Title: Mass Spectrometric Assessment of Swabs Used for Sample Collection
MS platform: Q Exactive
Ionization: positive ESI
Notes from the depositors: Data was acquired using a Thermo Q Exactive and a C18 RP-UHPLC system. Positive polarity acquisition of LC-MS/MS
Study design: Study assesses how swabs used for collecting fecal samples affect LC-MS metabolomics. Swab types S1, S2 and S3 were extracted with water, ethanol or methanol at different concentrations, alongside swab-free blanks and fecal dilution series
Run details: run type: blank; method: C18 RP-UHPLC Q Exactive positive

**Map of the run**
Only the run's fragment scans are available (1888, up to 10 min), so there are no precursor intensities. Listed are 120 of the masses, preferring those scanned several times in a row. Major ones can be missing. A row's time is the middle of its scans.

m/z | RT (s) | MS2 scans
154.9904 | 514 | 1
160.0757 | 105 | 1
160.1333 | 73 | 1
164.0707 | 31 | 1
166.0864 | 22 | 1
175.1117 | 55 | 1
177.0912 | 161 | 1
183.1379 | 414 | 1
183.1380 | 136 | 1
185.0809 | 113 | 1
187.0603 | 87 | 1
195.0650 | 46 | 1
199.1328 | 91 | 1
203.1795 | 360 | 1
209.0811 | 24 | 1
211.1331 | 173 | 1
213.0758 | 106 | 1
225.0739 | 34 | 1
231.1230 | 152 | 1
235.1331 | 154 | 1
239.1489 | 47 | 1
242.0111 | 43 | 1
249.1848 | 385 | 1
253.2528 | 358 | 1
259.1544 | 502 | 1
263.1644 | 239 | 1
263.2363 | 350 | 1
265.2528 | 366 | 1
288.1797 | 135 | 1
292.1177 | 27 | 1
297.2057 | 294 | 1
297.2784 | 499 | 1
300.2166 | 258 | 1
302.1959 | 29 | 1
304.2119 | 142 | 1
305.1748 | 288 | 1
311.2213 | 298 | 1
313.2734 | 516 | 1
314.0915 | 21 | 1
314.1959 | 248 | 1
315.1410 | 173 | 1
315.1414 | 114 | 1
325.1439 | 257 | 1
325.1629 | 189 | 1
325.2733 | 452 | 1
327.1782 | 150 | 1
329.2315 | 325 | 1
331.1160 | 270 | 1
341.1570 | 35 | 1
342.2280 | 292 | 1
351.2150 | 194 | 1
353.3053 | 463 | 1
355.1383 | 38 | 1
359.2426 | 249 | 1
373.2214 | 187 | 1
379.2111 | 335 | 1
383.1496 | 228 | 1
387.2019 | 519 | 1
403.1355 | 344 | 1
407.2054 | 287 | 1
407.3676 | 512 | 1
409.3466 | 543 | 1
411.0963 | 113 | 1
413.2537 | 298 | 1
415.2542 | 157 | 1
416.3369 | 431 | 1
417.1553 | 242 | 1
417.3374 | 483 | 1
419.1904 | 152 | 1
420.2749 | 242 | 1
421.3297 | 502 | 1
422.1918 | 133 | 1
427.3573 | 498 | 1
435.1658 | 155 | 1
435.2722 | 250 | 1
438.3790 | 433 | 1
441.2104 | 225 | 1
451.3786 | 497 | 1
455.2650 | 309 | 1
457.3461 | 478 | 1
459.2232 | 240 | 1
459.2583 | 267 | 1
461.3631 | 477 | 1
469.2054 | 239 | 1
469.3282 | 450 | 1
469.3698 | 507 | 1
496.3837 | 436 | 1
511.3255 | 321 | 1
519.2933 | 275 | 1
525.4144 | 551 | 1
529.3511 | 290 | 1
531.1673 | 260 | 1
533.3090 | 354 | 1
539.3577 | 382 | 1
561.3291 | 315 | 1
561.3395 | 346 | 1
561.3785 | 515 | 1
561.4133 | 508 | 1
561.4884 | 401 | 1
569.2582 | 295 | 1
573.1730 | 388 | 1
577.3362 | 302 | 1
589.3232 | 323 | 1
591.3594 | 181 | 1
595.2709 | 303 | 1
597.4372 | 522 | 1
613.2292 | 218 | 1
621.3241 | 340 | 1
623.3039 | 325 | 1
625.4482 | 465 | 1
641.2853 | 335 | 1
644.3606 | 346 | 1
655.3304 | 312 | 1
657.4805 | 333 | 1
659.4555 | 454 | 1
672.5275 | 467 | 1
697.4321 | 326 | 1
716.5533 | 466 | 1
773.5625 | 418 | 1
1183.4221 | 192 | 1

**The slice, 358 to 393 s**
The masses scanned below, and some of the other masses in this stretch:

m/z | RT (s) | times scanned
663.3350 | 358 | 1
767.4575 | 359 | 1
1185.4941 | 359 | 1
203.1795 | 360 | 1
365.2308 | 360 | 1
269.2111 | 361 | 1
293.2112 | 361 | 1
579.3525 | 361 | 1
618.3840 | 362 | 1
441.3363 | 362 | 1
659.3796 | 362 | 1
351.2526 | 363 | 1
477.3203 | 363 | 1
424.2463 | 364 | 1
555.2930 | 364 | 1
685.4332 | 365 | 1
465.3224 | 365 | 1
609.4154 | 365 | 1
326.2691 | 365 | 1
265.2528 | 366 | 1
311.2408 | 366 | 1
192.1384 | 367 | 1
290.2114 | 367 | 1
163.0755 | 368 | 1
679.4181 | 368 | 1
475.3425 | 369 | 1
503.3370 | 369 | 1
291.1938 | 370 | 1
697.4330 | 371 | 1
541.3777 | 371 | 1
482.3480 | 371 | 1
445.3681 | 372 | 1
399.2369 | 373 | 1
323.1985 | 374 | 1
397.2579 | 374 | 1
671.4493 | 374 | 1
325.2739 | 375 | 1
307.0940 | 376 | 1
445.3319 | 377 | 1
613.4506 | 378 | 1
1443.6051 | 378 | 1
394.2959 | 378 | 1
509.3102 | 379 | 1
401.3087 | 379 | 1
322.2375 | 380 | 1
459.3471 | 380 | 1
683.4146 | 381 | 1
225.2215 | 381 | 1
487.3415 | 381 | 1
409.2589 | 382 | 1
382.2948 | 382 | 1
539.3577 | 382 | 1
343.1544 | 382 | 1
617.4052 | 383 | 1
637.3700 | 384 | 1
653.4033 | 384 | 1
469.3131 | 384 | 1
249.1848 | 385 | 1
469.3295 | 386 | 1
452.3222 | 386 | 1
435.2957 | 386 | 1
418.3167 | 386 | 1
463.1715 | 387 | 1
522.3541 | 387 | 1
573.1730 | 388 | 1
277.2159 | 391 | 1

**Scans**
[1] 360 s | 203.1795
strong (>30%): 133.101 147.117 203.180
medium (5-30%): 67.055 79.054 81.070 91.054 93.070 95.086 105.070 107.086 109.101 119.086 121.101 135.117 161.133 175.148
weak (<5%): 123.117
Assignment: The ion is C15H23+. (p = 1.00).
Peak formulas, by exact mass:
  67.055 C5H7+
  79.054 C6H7+
  81.070 C6H9+
  91.054 C7H7+
  93.070 C7H9+
  95.086 C7H11+
  105.070 C8H9+
  107.086 C8H11+
  109.101 C8H13+
  119.086 C9H11+
  123.117 C9H15+
  135.117 C10H15+
  147.117 C11H15+
  161.133 C12H17+
  175.148 C13H19+
  203.180 C15H23+ precursor

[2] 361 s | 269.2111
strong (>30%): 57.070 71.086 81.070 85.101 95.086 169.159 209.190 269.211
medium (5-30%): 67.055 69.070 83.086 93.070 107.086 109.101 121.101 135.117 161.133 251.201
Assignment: Level 3: related to the [M+H-H2O]+ ion of 8-hydroxy-8-(3-octyloxiran-2-yl)octanoic acid, CCCCCCCCC1OC1C(O)CCCCCCC(=O)O, with -C2H4 (-28.0313 Da). 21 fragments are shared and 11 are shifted. Ion formula C16H29O3+. Treat the relationship as a lead only.
Peak formulas, by exact mass:
  57.070 C4H9+
  67.055 C5H7+
  69.070 C5H9+
  71.086 C5H11+
  81.070 C6H9+
  83.086 C6H11+
  85.101 C6H13+
  93.070 C7H9+
  95.086 C7H11+
  107.086 C8H11+
  109.101 C8H13+
  135.117 C10H15+
  251.201 C16H27O2+
  269.211 C16H29O3+ precursor

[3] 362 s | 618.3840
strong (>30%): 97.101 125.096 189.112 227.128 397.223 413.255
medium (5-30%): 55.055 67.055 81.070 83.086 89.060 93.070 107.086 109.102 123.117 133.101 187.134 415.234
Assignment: Best ion formula, uncertain: C31H56NO11+.
Peak formulas, by exact mass:
  55.055 C4H7+
  67.055 C5H7+
  81.070 C6H9+
  83.086 C6H11+
  89.060 C4H9O2+
  93.070 C7H9+
  97.101 C7H13+
  107.086 C8H11+
  109.102 C8H13+
  123.117 C9H15+
  187.134 C10H19O3+
  189.112 C9H17O4+
  227.128 C12H19O4+
  397.223 C21H33O7+
  413.255 C22H37O7+
  415.234 C21H35O8+

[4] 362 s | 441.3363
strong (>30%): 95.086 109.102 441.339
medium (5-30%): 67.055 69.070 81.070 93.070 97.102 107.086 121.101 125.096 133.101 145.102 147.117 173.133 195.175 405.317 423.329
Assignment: The ion is C29H45O3+. (p = 1.00).
Peak formulas, by exact mass:
  67.055 C5H7+
  69.070 C5H9+
  81.070 C6H9+
  93.070 C7H9+
  95.086 C7H11+
  97.102 C7H13+
  107.086 C8H11+
  109.102 C8H13+
  145.102 C11H13+
  147.117 C11H15+
  173.133 C13H17+
  195.175 C13H23O+
  405.317 C29H41O+
  441.339 C29H45O3+ precursor

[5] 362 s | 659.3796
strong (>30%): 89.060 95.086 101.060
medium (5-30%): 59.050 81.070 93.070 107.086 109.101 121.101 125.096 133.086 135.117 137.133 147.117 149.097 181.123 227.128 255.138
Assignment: Ranked ion formulas (unconfirmed): C37H55O10+, score 0.68. Top candidate: [M+H]+ of C37H54O10. If C37H55O10+: fragment formulas: 255.138 C17H19O2+, 227.128 C12H19O4+, 181.123 C11H17O2+, 149.097 C10H13O+, 147.117 C11H15+, 137.133 C10H17+, 135.117 C10H15+, 109.101 C8H13+, 107.086 C8H11+, 101.060 C5H9O2+, 95.086 C7H11+, 93.070 C7H9+, 81.070 C6H9+, 59.050 C3H7O+. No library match.

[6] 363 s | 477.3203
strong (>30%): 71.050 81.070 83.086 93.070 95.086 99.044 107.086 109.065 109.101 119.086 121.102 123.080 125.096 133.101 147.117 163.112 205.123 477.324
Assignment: The ion is C28H45O6+. (p = 0.95).
Peak formulas, by exact mass:
  71.050 C4H7O+
  81.070 C6H9+
  83.086 C6H11+
  93.070 C7H9+
  95.086 C7H11+
  99.044 C5H7O2+
  107.086 C8H11+
  109.065 C7H9O+
  109.101 C8H13+
  119.086 C9H11+
  147.117 C11H15+
  163.112 C11H15O+
  205.123 C13H17O2+
  477.324 C28H45O6+ precursor

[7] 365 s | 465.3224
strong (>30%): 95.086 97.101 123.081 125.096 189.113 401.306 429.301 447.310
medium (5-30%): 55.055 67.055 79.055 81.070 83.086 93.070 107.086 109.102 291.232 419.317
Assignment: Losses from the precursor: 2 H2O to 429.301, CH2O2 to 419.317, CH2O2 + H2O to 401.306. Ranked ion formulas (unconfirmed): C27H45O6+, score 0.85; C28H41N4O2+, score 0.10. If C27H45O6+: peaks explained: 447.310 C27H43O5+, 429.301 C27H41O4+, 419.317 C26H43O4+, 401.306 C26H41O3+, 291.232 C19H31O2+, 189.113 C9H17O4+, 109.102 C8H13+, 107.086 C8H11+, 97.101 C7H13+, 95.086 C7H11+, 93.070 C7H9+, 83.086 C6H11+, 81.070 C6H9+, 79.055 C6H7+, 67.055 C5H7+, 55.055 C4H7+. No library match.

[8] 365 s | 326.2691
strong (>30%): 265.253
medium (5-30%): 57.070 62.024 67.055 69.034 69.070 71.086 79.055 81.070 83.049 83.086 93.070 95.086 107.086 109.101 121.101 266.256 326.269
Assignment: The ion is C19H36NO3+. (p = 1.00).
Peak formulas, by exact mass:
  57.070 C4H9+
  62.024 CH4NO2+
  67.055 C5H7+
  69.034 C4H5O+
  69.070 C5H9+
  71.086 C5H11+
  79.055 C6H7+
  81.070 C6H9+
  83.049 C5H7O+
  83.086 C6H11+
  93.070 C7H9+
  95.086 C7H11+
  107.086 C8H11+
  109.101 C8H13+
  265.253 C18H33O+
  326.269 C19H36NO3+ precursor

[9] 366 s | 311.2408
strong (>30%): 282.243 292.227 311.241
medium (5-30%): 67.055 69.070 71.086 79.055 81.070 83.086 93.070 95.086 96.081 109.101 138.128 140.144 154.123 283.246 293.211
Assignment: Fragments with one fitting formula: 140.144 C9H18N+, 109.101 C8H13+, 96.081 C6H10N+, 95.086 C7H11+, 93.070 C7H9+, 83.086 C6H11+, 81.070 C6H9+, 79.055 C6H7+, 71.086 C5H11+, 69.070 C5H9+, 67.055 C5H7+. No formula scored well. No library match.

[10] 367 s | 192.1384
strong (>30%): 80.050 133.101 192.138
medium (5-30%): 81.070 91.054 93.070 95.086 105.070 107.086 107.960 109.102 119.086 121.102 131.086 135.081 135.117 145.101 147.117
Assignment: The ion is C12H18NO+. (p = 0.98).
Peak formulas, by exact mass:
  80.050 C5H6N+
  81.070 C6H9+
  91.054 C7H7+
  93.070 C7H9+
  95.086 C7H11+
  105.070 C8H9+
  107.086 C8H11+
  109.102 C8H13+
  119.086 C9H11+
  131.086 C10H11+
  135.117 C10H15+
  145.101 C11H13+
  147.117 C11H15+
  192.138 C12H18NO+ precursor

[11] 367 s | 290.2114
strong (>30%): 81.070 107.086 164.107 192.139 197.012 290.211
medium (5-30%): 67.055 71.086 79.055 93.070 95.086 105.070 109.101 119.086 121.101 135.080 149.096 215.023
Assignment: The ion is C18H28NO2+. (p = 0.93).
Peak formulas, by exact mass:
  67.055 C5H7+
  71.086 C5H11+
  79.055 C6H7+
  81.070 C6H9+
  93.070 C7H9+
  95.086 C7H11+
  105.070 C8H9+
  107.086 C8H11+
  109.101 C8H13+
  119.086 C9H11+
  149.096 C10H13O+
  164.107 C10H14NO+
  192.139 C12H18NO+
  290.211 C18H28NO2+ precursor

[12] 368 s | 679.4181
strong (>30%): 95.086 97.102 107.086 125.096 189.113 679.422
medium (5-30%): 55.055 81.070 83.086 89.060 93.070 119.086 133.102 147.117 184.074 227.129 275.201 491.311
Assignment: Fragments with one fitting formula: 147.117 C11H15+, 119.086 C9H11+, 107.086 C8H11+, 97.102 C7H13+, 95.086 C7H11+, 93.070 C7H9+, 89.060 C4H9O2+, 83.086 C6H11+, 81.070 C6H9+, 55.055 C4H7+. Possible markers: 89.060 (polyethylene glycol unit). No formula scored well. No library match.

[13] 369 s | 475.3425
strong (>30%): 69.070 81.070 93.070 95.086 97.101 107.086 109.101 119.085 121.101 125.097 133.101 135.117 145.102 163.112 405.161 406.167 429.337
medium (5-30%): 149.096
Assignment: The ion is C29H47O5+. (p = 0.99).
Peak formulas, by exact mass:
  69.070 C5H9+
  81.070 C6H9+
  93.070 C7H9+
  95.086 C7H11+
  97.101 C7H13+
  107.086 C8H11+
  109.101 C8H13+
  119.085 C9H11+
  135.117 C10H15+
  145.102 C11H13+
  149.096 C10H13O+
  163.112 C11H15O+
  429.337 C28H45O3+

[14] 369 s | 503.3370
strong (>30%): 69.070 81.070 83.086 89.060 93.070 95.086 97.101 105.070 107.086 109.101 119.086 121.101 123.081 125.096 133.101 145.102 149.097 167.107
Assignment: Best ion formula, uncertain: C30H47O6+. This scan alone may not settle the call. (p = 0.77).
Peak formulas, by exact mass:
  69.070 C5H9+
  81.070 C6H9+
  83.086 C6H11+
  93.070 C7H9+
  95.086 C7H11+
  97.101 C7H13+
  105.070 C8H9+
  107.086 C8H11+
  109.101 C8H13+
  119.086 C9H11+
  145.102 C11H13+
  149.097 C10H13O+
  167.107 C10H15O2+

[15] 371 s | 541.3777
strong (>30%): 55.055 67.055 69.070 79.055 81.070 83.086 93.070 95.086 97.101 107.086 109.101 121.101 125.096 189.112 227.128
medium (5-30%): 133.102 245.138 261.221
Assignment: Fragments with one fitting formula: 109.101 C8H13+, 107.086 C8H11+, 97.101 C7H13+, 95.086 C7H11+, 93.070 C7H9+, 83.086 C6H11+, 81.070 C6H9+, 79.055 C6H7+, 69.070 C5H9+, 67.055 C5H7+, 55.055 C4H7+. No formula scored well. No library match.

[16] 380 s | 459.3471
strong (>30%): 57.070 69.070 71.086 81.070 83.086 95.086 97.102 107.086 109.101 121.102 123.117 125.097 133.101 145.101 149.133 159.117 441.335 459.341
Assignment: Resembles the [M+H-H2O]+ spectrum of cholestan-6-oxo-3,5-diol (LMST01010126) (CC(C)CCCC(C)C1CCC2C3CC(=O)C4(O)CC(O)CCC4(C)C3CCC12C, m/z 401.3414); the precursor differs by +C2H2O2. 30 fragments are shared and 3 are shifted. Ion formula C29H47O4+. The scaffold is a hypothesis.
Peak formulas, by exact mass:
  57.070 C4H9+
  69.070 C5H9+
  71.086 C5H11+
  81.070 C6H9+
  83.086 C6H11+
  95.086 C7H11+
  97.102 C7H13+
  107.086 C8H11+
  109.101 C8H13+
  123.117 C9H15+
  145.101 C11H13+
  149.133 C11H17+
  159.117 C12H15+
  441.335 C29H45O3+

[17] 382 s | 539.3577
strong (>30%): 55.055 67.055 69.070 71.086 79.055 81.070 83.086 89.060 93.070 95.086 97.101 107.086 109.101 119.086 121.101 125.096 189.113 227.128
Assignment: Best ion formula, uncertain: C30H51O8+. (p = 0.88).
Peak formulas, by exact mass:
  55.055 C4H7+
  67.055 C5H7+
  69.070 C5H9+
  71.086 C5H11+
  79.055 C6H7+
  81.070 C6H9+
  83.086 C6H11+
  93.070 C7H9+
  95.086 C7H11+
  97.101 C7H13+
  107.086 C8H11+
  109.101 C8H13+
  119.086 C9H11+
  189.113 C9H17O4+
  227.128 C12H19O4+

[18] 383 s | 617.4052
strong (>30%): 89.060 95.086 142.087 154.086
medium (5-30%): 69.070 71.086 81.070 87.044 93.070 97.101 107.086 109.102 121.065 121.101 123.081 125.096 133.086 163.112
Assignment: Best ion formula, uncertain: C36H57O8+. Another ion of the same compound would help confirm this. (p = 0.78).
Peak formulas, by exact mass:
  69.070 C5H9+
  71.086 C5H11+
  81.070 C6H9+
  87.044 C4H7O2+
  93.070 C7H9+
  95.086 C7H11+
  97.101 C7H13+
  107.086 C8H11+
  109.102 C8H13+
  121.065 C8H9O+
  163.112 C11H15O+

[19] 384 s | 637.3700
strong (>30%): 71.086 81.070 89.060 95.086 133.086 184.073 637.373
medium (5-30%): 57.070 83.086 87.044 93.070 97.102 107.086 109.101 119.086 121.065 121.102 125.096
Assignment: Fragments with one fitting formula: 121.065 C8H9O+, 119.086 C9H11+, 109.101 C8H13+, 107.086 C8H11+, 97.102 C7H13+, 95.086 C7H11+, 93.070 C7H9+, 89.060 C4H9O2+, 87.044 C4H7O2+, 83.086 C6H11+, 81.070 C6H9+, 71.086 C5H11+, 57.070 C4H9+. Possible markers: 89.060 (polyethylene glycol unit). Ranked ion formulas (unconfirmed): C33H53N2O10+, score 0.20. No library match.

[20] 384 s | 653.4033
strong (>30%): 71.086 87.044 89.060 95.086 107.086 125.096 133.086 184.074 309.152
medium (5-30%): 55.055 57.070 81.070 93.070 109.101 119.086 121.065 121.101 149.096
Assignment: Fragments with one fitting formula: 121.065 C8H9O+, 119.086 C9H11+, 109.101 C8H13+, 107.086 C8H11+, 95.086 C7H11+, 93.070 C7H9+, 89.060 C4H9O2+, 87.044 C4H7O2+, 81.070 C6H9+, 71.086 C5H11+, 57.070 C4H9+, 55.055 C4H7+. Possible markers: 89.060 (polyethylene glycol unit). Ranked ion formulas (unconfirmed): C39H57O8+, score 0.25. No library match.

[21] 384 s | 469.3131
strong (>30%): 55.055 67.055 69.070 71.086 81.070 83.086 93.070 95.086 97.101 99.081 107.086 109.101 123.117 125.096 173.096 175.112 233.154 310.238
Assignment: Fragments with one fitting formula: 123.117 C9H15+, 109.101 C8H13+, 107.086 C8H11+, 99.081 C6H11O+, 97.101 C7H13+, 95.086 C7H11+, 93.070 C7H9+, 83.086 C6H11+, 81.070 C6H9+, 71.086 C5H11+, 69.070 C5H9+, 67.055 C5H7+, 55.055 C4H7+. No formula scored well. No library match.

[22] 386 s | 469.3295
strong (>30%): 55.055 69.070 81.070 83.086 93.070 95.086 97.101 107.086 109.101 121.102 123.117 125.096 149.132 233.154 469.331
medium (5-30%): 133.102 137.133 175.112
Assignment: The ion is C30H45O4+. This scan alone may not settle the call. (p = 0.91).
Peak formulas, by exact mass:
  55.055 C4H7+
  69.070 C5H9+
  81.070 C6H9+
  83.086 C6H11+
  93.070 C7H9+
  95.086 C7H11+
  97.101 C7H13+
  107.086 C8H11+
  109.101 C8H13+
  123.117 C9H15+
  137.133 C10H17+
  149.132 C11H17+
  175.112 C12H15O+
  233.154 C15H21O2+
  469.331 C30H45O4+ precursor

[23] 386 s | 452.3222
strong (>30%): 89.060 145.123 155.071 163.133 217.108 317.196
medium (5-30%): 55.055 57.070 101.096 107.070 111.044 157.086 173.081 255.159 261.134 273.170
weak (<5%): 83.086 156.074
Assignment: [M+NH4]+ of C22H42O8, probably Bis[2-(2-butoxyethoxy)ethyl] hexandioate, CCCCOCCOCCOC(=O)CCCCC(=O)OCCOCCOCCCC. (p = 0.71).
Possible structures for C22H42O8 [M+NH4]+ (probability):
  Bis[2-(2-butoxyethoxy)ethyl] hexandioate, CCCCOCCOCCOC(=O)CCCCC(=O)OCCOCCOCCCC 0.71
  bis[2-(2-butoxyethoxy)ethyl] 2-propylpropanedioate, CCCCOCCOCCOC(=O)C(CCC)C(=O)OCCOCCOCCCC 0.03
  something else 0.26
Peak formulas, by exact mass:
  55.055 C4H7+
  57.070 C4H9+
  83.086 C6H11+
  89.060 C4H9O2+
  101.096 C6H13O+
  107.070 C4H11O3+
  111.044 C6H7O2+
  145.123 C8H17O2+
  155.071 C8H11O3+
  157.086 C8H13O3+
  163.133 C8H19O3+
  173.081 C8H13O4+
  217.108 C10H17O5+

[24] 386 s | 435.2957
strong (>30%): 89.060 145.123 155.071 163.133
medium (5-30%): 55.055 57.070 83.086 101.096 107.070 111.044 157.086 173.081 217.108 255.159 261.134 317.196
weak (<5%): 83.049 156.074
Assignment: Comes out with scan 23, and the two masses fit one molecule, C22H42O8, as [M+NH4]+ there and [M+H]+ here. Level 2: Bis[2-(2-butoxyethoxy)ethyl] hexandioate | C22H42O8 | [M+H]+ | CCCCOCCOCCOC(=O)CCCCC(=O)OCCOCCOCCCC.
Peak formulas, by exact mass:
  55.055 C4H7+
  57.070 C4H9+
  83.049 C5H7O+
  83.086 C6H11+
  89.060 C4H9O2+
  101.096 C6H13O+
  107.070 C4H11O3+
  111.044 C6H7O2+
  145.123 C8H17O2+
  155.071 C8H11O3+
  157.086 C8H13O3+
  163.133 C8H19O3+
  173.081 C8H13O4+
  217.108 C10H17O5+
  261.134 C12H21O6+
  317.196 C16H29O6+

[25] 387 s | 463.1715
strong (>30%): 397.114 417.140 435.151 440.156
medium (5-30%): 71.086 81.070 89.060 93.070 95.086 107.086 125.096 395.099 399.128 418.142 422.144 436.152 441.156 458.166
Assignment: Fragments with one fitting formula: 107.086 C8H11+, 95.086 C7H11+, 93.070 C7H9+, 89.060 C4H9O2+, 81.070 C6H9+, 71.086 C5H11+. No formula scored well. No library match.

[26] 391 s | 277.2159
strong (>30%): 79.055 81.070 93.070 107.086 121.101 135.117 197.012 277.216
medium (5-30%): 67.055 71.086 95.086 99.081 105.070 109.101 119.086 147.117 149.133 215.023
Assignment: The ion is C18H29O2+. (p = 1.00).
Peak formulas, by exact mass:
  67.055 C5H7+
  71.086 C5H11+
  79.055 C6H7+
  81.070 C6H9+
  93.070 C7H9+
  95.086 C7H11+
  99.081 C6H11O+
  105.070 C8H9+
  107.086 C8H11+
  109.101 C8H13+
  119.086 C9H11+
  135.117 C10H15+
  147.117 C11H15+
  149.133 C11H17+
  277.216 C18H29O2+ precursor

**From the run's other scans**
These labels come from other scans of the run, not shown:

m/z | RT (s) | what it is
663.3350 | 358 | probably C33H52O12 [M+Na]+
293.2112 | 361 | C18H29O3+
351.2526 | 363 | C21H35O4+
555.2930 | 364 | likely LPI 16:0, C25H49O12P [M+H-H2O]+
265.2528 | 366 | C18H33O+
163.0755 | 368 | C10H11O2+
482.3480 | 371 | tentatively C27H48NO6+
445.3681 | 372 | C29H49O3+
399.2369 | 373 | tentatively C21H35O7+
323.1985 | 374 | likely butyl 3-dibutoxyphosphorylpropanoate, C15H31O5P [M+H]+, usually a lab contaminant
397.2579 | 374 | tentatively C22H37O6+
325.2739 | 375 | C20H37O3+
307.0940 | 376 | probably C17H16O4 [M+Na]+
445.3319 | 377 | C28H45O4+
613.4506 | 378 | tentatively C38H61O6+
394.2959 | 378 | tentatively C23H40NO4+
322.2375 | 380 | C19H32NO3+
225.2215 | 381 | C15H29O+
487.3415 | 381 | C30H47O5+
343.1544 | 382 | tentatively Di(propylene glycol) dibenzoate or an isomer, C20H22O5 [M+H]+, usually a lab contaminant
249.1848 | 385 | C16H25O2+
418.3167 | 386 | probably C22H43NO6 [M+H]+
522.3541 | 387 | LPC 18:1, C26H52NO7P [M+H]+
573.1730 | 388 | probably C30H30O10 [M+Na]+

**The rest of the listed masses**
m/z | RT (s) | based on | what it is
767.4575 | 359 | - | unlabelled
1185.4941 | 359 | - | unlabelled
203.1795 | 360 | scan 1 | C15H23+
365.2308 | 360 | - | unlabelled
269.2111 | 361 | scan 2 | C16H29O3+
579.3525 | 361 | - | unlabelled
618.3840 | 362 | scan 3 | tentatively C31H56NO11+
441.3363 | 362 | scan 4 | C29H45O3+
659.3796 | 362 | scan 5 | unlabelled
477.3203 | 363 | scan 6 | C28H45O6+
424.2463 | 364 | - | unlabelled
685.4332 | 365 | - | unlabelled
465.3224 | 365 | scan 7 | unlabelled
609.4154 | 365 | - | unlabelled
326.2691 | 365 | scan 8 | C19H36NO3+
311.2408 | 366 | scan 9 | unlabelled
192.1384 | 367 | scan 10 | C12H18NO+
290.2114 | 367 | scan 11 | C18H28NO2+
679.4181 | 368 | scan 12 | unlabelled
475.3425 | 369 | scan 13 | C29H47O5+
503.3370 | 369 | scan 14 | tentatively C30H47O6+
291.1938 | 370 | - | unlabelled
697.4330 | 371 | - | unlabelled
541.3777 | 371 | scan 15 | unlabelled
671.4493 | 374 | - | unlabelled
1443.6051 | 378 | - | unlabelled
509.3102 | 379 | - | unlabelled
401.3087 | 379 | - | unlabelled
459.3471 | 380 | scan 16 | C29H47O4+
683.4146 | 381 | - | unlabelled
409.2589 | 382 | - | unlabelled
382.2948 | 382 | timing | probably [M+H-2H2O]+ of the molecule that gives 418.3167 (C22H43NO6)
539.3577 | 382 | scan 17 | tentatively C30H51O8+
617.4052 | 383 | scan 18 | tentatively C36H57O8+
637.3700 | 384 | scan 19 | unlabelled
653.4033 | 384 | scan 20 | unlabelled
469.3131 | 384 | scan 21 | unlabelled
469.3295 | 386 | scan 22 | probably C30H45O4+
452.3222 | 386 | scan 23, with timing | probably [M+NH4]+ of the molecule that gives 435.2957 (putatively Bis[2-(2-butoxyethoxy)ethyl] hexandioate), usually a lab contaminant
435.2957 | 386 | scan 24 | putatively Bis[2-(2-butoxyethoxy)ethyl] hexandioate, C22H42O8 [M+H]+, usually a lab contaminant
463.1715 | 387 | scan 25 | unlabelled
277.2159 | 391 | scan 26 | C18H29O2+

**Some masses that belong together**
- At 386 s, 2 masses probably come from one molecule, putatively Bis[2-(2-butoxyethoxy)ethyl] hexandioate (C22H42O8), usually a lab contaminant: 435.2957 [M+H]+ and 452.3222 [M+NH4]+.
- At 386 s, 2 masses probably come from one molecule, C22H43NO6: 418.3167 [M+H]+ and 382.2948 [M+H-2H2O]+.